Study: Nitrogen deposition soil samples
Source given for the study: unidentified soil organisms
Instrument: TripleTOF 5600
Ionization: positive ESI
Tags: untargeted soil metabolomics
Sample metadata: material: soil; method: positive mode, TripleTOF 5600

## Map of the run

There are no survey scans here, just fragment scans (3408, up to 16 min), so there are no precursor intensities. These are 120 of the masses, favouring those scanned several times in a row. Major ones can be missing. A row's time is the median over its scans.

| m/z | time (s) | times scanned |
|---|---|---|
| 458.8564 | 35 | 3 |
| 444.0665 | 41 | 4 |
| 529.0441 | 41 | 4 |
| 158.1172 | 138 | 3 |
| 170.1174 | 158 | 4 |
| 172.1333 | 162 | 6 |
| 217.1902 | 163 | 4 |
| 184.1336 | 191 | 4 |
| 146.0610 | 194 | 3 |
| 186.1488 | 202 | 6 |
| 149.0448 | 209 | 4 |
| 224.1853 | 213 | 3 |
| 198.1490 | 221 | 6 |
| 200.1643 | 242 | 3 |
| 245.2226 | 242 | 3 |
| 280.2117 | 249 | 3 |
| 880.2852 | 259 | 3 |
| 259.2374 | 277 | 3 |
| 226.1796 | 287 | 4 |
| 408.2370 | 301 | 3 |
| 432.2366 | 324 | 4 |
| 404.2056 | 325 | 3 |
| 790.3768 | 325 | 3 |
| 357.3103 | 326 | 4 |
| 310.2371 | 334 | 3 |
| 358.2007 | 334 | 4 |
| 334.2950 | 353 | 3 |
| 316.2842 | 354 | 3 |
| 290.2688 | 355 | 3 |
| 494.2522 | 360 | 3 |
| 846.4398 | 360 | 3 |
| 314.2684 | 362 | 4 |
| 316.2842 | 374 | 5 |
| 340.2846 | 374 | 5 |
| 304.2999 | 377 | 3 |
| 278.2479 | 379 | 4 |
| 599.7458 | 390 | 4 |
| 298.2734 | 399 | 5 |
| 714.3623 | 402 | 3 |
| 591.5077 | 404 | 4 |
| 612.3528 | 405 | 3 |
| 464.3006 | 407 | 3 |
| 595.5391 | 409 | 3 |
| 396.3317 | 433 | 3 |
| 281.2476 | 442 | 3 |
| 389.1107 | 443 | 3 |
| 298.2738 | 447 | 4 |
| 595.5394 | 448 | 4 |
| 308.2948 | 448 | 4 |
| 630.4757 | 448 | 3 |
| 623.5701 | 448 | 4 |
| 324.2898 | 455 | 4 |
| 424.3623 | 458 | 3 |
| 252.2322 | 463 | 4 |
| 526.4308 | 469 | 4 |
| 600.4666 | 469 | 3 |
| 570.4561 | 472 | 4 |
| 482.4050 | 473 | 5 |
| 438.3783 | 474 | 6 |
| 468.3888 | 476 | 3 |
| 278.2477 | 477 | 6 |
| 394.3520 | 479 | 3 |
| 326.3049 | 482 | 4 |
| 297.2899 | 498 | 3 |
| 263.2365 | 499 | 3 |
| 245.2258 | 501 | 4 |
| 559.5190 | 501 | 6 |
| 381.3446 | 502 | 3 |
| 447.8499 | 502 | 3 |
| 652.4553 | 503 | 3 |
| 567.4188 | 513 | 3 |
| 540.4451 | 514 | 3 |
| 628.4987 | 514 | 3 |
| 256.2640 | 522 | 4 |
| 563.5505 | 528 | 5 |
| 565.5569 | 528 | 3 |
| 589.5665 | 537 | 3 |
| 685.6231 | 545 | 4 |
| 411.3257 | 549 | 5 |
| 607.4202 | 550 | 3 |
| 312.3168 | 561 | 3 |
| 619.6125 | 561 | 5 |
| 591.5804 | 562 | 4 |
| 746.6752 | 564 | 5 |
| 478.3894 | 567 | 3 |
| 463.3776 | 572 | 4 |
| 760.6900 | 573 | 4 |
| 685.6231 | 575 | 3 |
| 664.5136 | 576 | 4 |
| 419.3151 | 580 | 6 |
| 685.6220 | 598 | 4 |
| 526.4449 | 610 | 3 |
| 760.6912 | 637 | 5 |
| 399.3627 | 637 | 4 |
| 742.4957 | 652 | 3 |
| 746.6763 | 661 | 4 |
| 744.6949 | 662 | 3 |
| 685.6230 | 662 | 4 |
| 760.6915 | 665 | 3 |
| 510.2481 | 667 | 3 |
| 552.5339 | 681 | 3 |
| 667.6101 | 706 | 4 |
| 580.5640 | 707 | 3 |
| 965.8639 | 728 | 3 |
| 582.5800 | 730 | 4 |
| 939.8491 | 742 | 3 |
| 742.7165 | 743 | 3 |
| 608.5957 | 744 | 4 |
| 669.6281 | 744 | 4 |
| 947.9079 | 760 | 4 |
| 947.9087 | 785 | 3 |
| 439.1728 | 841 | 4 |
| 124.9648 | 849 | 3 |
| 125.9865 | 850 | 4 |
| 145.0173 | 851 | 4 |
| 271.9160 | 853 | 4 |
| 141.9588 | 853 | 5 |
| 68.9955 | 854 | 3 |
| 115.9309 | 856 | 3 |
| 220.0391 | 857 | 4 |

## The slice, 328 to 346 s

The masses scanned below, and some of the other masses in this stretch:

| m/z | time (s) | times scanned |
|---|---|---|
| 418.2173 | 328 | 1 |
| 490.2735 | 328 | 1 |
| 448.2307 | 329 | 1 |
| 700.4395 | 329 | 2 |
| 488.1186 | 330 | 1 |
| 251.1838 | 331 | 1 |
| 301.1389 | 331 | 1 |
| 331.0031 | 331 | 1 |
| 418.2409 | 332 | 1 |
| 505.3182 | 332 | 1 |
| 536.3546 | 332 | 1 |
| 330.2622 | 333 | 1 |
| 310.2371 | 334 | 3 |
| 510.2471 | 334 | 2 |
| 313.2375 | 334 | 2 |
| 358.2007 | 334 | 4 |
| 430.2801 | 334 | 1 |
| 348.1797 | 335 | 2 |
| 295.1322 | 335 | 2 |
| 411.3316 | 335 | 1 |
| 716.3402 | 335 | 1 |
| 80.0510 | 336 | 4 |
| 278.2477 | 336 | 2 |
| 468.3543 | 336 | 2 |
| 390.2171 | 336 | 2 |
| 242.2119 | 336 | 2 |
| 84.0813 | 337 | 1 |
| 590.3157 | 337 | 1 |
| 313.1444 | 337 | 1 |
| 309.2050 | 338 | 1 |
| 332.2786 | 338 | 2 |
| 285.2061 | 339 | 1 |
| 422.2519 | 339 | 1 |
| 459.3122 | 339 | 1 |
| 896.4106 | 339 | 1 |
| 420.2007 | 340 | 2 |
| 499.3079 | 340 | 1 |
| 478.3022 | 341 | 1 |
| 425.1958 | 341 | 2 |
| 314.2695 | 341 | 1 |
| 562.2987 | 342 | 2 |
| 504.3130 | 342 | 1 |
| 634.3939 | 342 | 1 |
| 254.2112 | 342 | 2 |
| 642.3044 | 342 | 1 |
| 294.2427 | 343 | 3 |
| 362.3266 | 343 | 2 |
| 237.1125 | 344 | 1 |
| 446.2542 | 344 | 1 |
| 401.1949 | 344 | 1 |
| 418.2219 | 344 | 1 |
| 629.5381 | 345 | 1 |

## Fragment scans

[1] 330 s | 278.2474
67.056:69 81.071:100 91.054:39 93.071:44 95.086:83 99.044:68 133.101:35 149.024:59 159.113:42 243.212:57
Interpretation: Tentative composition C18H32NO+. A better scan would help confirm this.

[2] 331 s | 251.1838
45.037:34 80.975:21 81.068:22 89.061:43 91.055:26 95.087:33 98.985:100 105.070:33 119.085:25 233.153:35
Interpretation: Low-mass fragments fit 119.085 C9H11+, 105.070 C8H9+, 91.055 C7H7+. Possible markers: 91.055 (benzyl or tropylium).

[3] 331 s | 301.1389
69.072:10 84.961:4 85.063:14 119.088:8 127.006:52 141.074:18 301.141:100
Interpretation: Tentative composition C16H22NaO4+. A better scan would help confirm this.

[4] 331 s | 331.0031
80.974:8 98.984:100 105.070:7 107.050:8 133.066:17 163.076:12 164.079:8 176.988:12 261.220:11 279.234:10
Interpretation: Low-mass fragments fit 107.050 C7H7O+, 105.070 C8H9+.

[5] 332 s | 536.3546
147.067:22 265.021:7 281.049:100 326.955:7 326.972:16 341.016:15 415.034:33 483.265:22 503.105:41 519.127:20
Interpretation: Likely siloxane background ion. Confidence 0.95.

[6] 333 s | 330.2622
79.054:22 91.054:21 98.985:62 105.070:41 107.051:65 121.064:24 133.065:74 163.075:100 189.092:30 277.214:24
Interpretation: Tentative composition C18H36NO4+. Confidence 0.77.
Peak formulas, by exact mass:
  163.075 = C10H11O2+
  133.065 = C9H9O+
  121.064 = C8H9O+
  105.070 = C8H9+
  91.054 = C7H7+
  79.054 = C6H7+

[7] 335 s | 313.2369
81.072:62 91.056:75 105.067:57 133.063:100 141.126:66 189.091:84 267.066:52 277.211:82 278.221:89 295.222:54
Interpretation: Ion formula C18H33O4+; adduct and structure open.

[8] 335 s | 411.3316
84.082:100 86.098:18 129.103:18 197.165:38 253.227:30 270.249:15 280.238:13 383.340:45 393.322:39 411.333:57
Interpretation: Losses from the precursor: H2O to 393.322. Low-mass fragments fit 129.103 C6H13N2O+, 86.098 C5H12N+. Possible markers: 86.098 (leucine or isoleucine immonium).

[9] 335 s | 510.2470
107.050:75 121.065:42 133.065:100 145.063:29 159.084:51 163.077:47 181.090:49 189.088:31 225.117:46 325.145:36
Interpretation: Low-mass fragments fit 121.065 C8H9O+.

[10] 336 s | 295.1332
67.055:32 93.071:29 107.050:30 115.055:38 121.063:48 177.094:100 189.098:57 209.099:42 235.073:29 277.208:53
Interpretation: Ion formula C19H19O3+; adduct and structure open. A better scan would help confirm this. Much of the strong signal is not assigned to this ion.

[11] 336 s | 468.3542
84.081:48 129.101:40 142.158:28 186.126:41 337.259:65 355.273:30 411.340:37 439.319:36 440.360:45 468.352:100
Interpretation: Losses from the precursor: CO to 440.360. Low-mass fragments fit 84.081 C5H10N+. Possible markers: 84.081 (lysine or pipecolate immonium).

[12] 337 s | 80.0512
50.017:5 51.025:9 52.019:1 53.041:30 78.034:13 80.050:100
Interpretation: Ion formula C5H6N+; adduct and structure open.

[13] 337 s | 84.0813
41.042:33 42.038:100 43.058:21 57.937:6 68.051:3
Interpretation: Tentative composition C5H10N+. Another ion of the same compound would help confirm this. Much of the strong signal is not assigned to this ion.

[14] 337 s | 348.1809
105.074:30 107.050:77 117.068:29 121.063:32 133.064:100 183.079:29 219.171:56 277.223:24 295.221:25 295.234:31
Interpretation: Ion formula C19H26NO5+; adduct and structure open. A better scan would help confirm this.

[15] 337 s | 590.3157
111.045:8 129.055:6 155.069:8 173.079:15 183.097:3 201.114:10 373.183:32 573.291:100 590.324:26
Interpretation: C28H48NO12+; most likely C28H44O12 as [M+NH4]+. No structure assigned. Confidence 0.94.
Ranked candidates for C28H44O12 [M+NH4]+:
  O=C1CCCCC(=O)OCCCCOC(=O)CCC(=O)OCCCCOC(=O)CCCCC(=O)OCCCCO1 (in silico) (11%)
  not listed (89%)
Peak formulas, by exact mass:
  590.324 = C28H48NO12+ precursor
  573.291 = C28H45O12+ loss of NH3
  201.114 = C13H15NO+•
  129.055 = C6H9O3+
  111.045 = C6H7O2+

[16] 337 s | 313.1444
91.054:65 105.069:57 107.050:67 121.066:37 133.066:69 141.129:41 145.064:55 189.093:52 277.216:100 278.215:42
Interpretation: Tentative composition C19H21O4+. A better scan would help confirm this.

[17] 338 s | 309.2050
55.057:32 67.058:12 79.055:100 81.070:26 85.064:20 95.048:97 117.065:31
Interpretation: Low-mass fragments fit 117.065 C4H9N2O2+, 81.070 C6H9+, 79.055 C6H7+.

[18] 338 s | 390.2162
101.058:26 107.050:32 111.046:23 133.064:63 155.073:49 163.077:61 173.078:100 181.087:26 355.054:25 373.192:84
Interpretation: Losses from the precursor: NH3 to 373.192. Low-mass fragments fit 107.050 C7H7O+.

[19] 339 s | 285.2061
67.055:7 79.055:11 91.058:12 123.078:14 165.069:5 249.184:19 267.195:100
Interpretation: C16H29O4+; most likely C16H28O4 as [M+H]+. No structure assigned. Confidence 0.91.
Ranked candidates for C16H28O4 [M+H]+:
  Koninginin A, CCCCCCC1OC23OC1CCC2C(O)CCC3O (36%)
  not listed (64%)
Peak formulas, by exact mass:
  267.195 = C16H27O3+ loss of H2O
  249.184 = C16H25O2+ loss of 2 H2O
  79.055 = C6H7+
  67.055 = C5H7+

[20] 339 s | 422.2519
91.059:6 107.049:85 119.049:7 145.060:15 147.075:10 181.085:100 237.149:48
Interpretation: C23H36NO6+; most likely C23H32O6 as [M+NH4]+. No structure assigned. Confidence 0.93.
Peak formulas, by exact mass:
  237.149 = C14H21O3+ loss of C9H15NO3
  181.085 = C10H13O3+
  119.049 = C8H7O+
  107.049 = C7H7O+

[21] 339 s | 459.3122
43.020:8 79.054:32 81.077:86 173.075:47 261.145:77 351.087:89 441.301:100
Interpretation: Losses from the precursor: H2O to 441.301. Low-mass fragments fit 79.054 C6H7+.

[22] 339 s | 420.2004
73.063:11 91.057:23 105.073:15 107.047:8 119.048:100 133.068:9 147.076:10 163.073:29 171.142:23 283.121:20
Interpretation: Ion formula C22H30NO7+; adduct and structure open. A better scan would help confirm this. Confidence 0.94.
Peak formulas, by exact mass:
  283.121 = C17H17NO3+•
  119.048 = C8H7O+

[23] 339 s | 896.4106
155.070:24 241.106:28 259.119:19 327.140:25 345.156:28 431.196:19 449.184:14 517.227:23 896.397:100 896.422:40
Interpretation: Tentative composition C40H66NO21+. A better scan would help confirm this. Confidence 0.89.
Peak formulas, by exact mass:
  896.422 = C40H66NO21+ precursor
  517.227 = C24H37O12+
  431.196 = C23H29NO7+•
  345.156 = C16H25O8+
  327.140 = C23H19O2+
  259.119 = C12H19O6+
  241.106 = C12H17O5+
  155.070 = C8H11O3+

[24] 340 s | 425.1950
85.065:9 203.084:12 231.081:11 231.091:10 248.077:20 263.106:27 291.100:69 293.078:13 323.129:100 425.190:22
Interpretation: Ion formula C25H29O6+; adduct and structure open. A better scan would help confirm this. Confidence 0.95.
Peak formulas, by exact mass:
  323.129 = C20H19O4+ loss of C5H10O2
  291.100 = C19H15O3+ loss of C6H14O3
  263.106 = C18H15O2+ loss of C7H14O4
  231.081 = C17H11O+ loss of C8H18O5
  85.065 = C5H9O+

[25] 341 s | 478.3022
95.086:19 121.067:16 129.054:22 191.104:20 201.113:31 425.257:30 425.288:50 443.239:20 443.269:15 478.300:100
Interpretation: Low-mass fragments fit 95.086 C7H11+.

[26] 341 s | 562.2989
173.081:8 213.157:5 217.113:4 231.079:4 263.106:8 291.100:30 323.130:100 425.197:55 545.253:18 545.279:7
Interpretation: Tentative composition C30H44NO9+. Much of the strong signal is not assigned to this ion.

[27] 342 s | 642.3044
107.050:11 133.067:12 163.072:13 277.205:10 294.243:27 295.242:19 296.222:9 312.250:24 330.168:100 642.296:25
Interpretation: Tentative composition C38H44NO8+. Confidence 0.64.
Peak formulas, by exact mass:
  296.222 = C17H30NO3+
  295.242 = C22H31+
  294.243 = C18H32NO2+
  277.205 = C17H27NO2+•
  107.050 = C7H7O+

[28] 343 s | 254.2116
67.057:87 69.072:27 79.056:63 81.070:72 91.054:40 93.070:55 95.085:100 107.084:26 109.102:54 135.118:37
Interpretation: Ion formula C15H28NO2+; adduct and structure open. Confidence 1.00.
Peak formulas, by exact mass:
  135.118 = C10H15+ loss of C5H13NO2
  109.102 = C8H13+ loss of C7H15NO2
  95.085 = C7H11+ loss of C8H17NO2
  93.070 = C7H9+ loss of C8H19NO2
  91.054 = C7H7+
  81.070 = C6H9+ loss of C9H19NO2

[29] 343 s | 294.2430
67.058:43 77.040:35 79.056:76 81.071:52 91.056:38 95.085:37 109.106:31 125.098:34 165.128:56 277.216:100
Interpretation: Ion formula C18H32NO2+; adduct and structure open. A better scan would help confirm this.

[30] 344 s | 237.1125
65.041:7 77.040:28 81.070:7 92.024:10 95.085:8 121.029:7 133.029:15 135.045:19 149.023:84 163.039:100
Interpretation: Likely Butyl methyl phthalate, CCCCOC(=O)c1ccccc1C(=O)OC or a close isomer (C13H16O4, [M+H]+). Confidence 0.70. Class: Benzene and substituted derivatives.
Peak formulas, by exact mass:
  163.039 = C9H7O3+ loss of C4H10O
  149.023 = C8H5O3+ loss of C5H12O
  135.045 = C8H7O2+ loss of C5H10O2
  133.029 = C8H5O2+ loss of C5H12O2
  121.029 = C7H5O2+ loss of C6H12O2
  95.085 = C7H11+ loss of C6H6O4
  81.070 = C6H9+ loss of C7H8O4

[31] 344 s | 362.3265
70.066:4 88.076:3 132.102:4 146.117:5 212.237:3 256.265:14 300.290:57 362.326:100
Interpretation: [M+H]+ of C20H43NO4; a weak lead is CCCCCCCCCCCCN(CCOCCO)CCOCCO or something close to it. Confidence 0.54.
Peak formulas, by exact mass:
  362.326 = C20H44NO4+ precursor
  300.290 = C18H38NO2+ loss of C2H6O2
  256.265 = C16H34NO+ loss of C4H10O3
  212.237 = C14H30N+ loss of C6H14O4
  132.102 = C6H14NO2+
  88.076 = C4H10NO+
  70.066 = C4H8N+

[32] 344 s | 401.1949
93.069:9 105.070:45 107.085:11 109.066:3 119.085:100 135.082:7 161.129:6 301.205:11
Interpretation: [M+H]+ of C23H28O6; a weak lead is CCc1ccc(C2OC3COC(c4ccc(C)cc4)OC3C(C(O)CO)O2)cc1 or something close to it. Confidence 0.51.
Ranked candidates for C23H28O6 [M+H]+:
  CCc1ccc(C2OC3COC(c4ccc(C)cc4)OC3C(C(O)CO)O2)cc1 (18%)
  CCc1ccc(C2OCC3OC(c4ccc(C)cc4)OC(C(O)CO)C3O2)cc1 (13%)
  Cc1ccc(C2OCC3OC(c4ccc(C)c(C)c4)OC(C(O)CO)C3O2)cc1 (10%)
  Cc1ccc(C2OC3COC(c4ccc(C)c(C)c4)OC3C(C(O)CO)O2)cc1 (6%)
  not listed (53%)
Peak formulas, by exact mass:
  119.085 = C9H11+
  107.085 = C8H11+
  105.070 = C8H9+
  93.069 = C7H9+

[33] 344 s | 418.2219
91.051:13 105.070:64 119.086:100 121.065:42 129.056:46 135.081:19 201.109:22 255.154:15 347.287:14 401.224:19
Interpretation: Comes out with scan 32, and the two masses fit one molecule, C23H28O6, as [M+H]+ there and [M+NH4]+ here. So this ion is probably C23H32NO6+.
Ranked candidates for C23H28O6 [M+NH4]+:
  Cc1ccc(C2OCC3OC(c4ccc(C)c(C)c4)OC(C(O)CO)C3O2)cc1 (9%)
  CCc1ccc(C2OC3COC(c4ccc(C)cc4)OC3C(C(O)CO)O2)cc1 (6%)
  Cc1ccc(C2OC3COC(c4ccc(C)c(C)c4)OC3C(C(O)CO)O2)cc1 (4%)
  CCc1ccc(C2OCC3OC(c4ccc(C)cc4)OC(C(O)CO)C3O2)cc1 (3%)
  not listed (78%)
Peak formulas, by exact mass:
  135.081 = C9H11O+
  129.056 = C6H9O3+
  121.065 = C8H9O+
  119.086 = C9H11+
  105.070 = C8H9+

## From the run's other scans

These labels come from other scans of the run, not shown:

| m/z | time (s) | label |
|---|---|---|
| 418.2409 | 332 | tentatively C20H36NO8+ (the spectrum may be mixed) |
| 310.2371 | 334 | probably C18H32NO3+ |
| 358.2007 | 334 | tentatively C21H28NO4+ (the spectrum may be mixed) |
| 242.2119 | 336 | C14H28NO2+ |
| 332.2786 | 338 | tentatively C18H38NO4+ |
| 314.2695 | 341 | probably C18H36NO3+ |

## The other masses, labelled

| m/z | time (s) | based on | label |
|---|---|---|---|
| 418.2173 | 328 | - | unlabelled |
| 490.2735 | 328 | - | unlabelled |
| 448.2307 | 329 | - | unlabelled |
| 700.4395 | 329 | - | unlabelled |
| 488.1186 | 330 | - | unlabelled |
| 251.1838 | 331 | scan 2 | unlabelled |
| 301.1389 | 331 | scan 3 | tentatively C16H22NaO4+ |
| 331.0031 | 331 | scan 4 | unlabelled |
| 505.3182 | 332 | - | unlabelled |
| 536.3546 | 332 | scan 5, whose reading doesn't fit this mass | unlabelled |
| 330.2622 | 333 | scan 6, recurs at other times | tentatively C18H36NO4+ (perhaps background, or a peak's tail) |
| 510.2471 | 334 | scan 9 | unlabelled |
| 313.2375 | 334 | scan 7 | probably C18H33O4+ |
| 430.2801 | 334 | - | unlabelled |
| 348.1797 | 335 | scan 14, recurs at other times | probably C19H26NO5+ (perhaps background, or a peak's tail) |
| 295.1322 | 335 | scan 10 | probably C19H19O3+ (the spectrum may be mixed) |
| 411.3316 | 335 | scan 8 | unlabelled |
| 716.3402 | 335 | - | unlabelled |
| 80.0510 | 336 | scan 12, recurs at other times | probably C5H6N+ (perhaps background, or a peak's tail) |
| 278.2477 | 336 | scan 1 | tentatively C18H32NO+ |
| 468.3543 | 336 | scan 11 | unlabelled |
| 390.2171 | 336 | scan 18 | unlabelled |
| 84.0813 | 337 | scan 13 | tentatively C5H10N+ (the spectrum may be mixed) |
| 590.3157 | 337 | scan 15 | probably C28H44O12 [M+NH4]+ |
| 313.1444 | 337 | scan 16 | tentatively C19H21O4+ |
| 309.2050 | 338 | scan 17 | unlabelled |
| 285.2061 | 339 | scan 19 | probably C16H28O4 [M+H]+ |
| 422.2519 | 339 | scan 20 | probably C23H32O6 [M+NH4]+ |
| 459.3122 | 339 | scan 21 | unlabelled |
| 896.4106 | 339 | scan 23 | tentatively C40H66NO21+ |
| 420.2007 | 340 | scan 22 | probably C22H30NO7+ |
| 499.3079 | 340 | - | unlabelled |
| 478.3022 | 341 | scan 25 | unlabelled |
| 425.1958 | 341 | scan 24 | probably C25H29O6+ |
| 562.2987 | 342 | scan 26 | tentatively C30H44NO9+ (the spectrum may be mixed) |
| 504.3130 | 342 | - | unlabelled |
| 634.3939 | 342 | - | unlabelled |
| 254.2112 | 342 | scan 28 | C15H28NO2+ |
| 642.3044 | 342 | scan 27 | tentatively C38H44NO8+ |
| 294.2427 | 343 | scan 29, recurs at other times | probably C18H32NO2+ (perhaps background, or a peak's tail) |
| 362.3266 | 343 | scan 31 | tentatively CCCCCCCCCCCCN(CCOCCO)CCOCCO or an isomer, C20H43NO4 [M+H]+, usually a lab contaminant |
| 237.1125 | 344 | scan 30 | likely Butyl methyl phthalate or an isomer, C13H16O4 [M+H]+, usually a lab contaminant |
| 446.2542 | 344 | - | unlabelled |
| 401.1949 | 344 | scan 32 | tentatively CCc1ccc(C2OC3COC(c4ccc(C)cc4)OC3C(C(O)CO)O2)cc1 or an isomer, C23H28O6 [M+H]+ |
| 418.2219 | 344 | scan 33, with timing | probably [M+NH4]+ of the molecule that gives 401.1949 (C23H28O6) |
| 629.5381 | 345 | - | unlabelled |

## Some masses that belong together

- At 344 s, 2 masses probably come from one molecule, tentatively CCc1ccc(C2OC3COC(c4ccc(C)cc4)OC3C(C(O)CO)O2)cc1 or an isomer (C23H28O6): 401.1949 [M+H]+ and 418.2219 [M+NH4]+.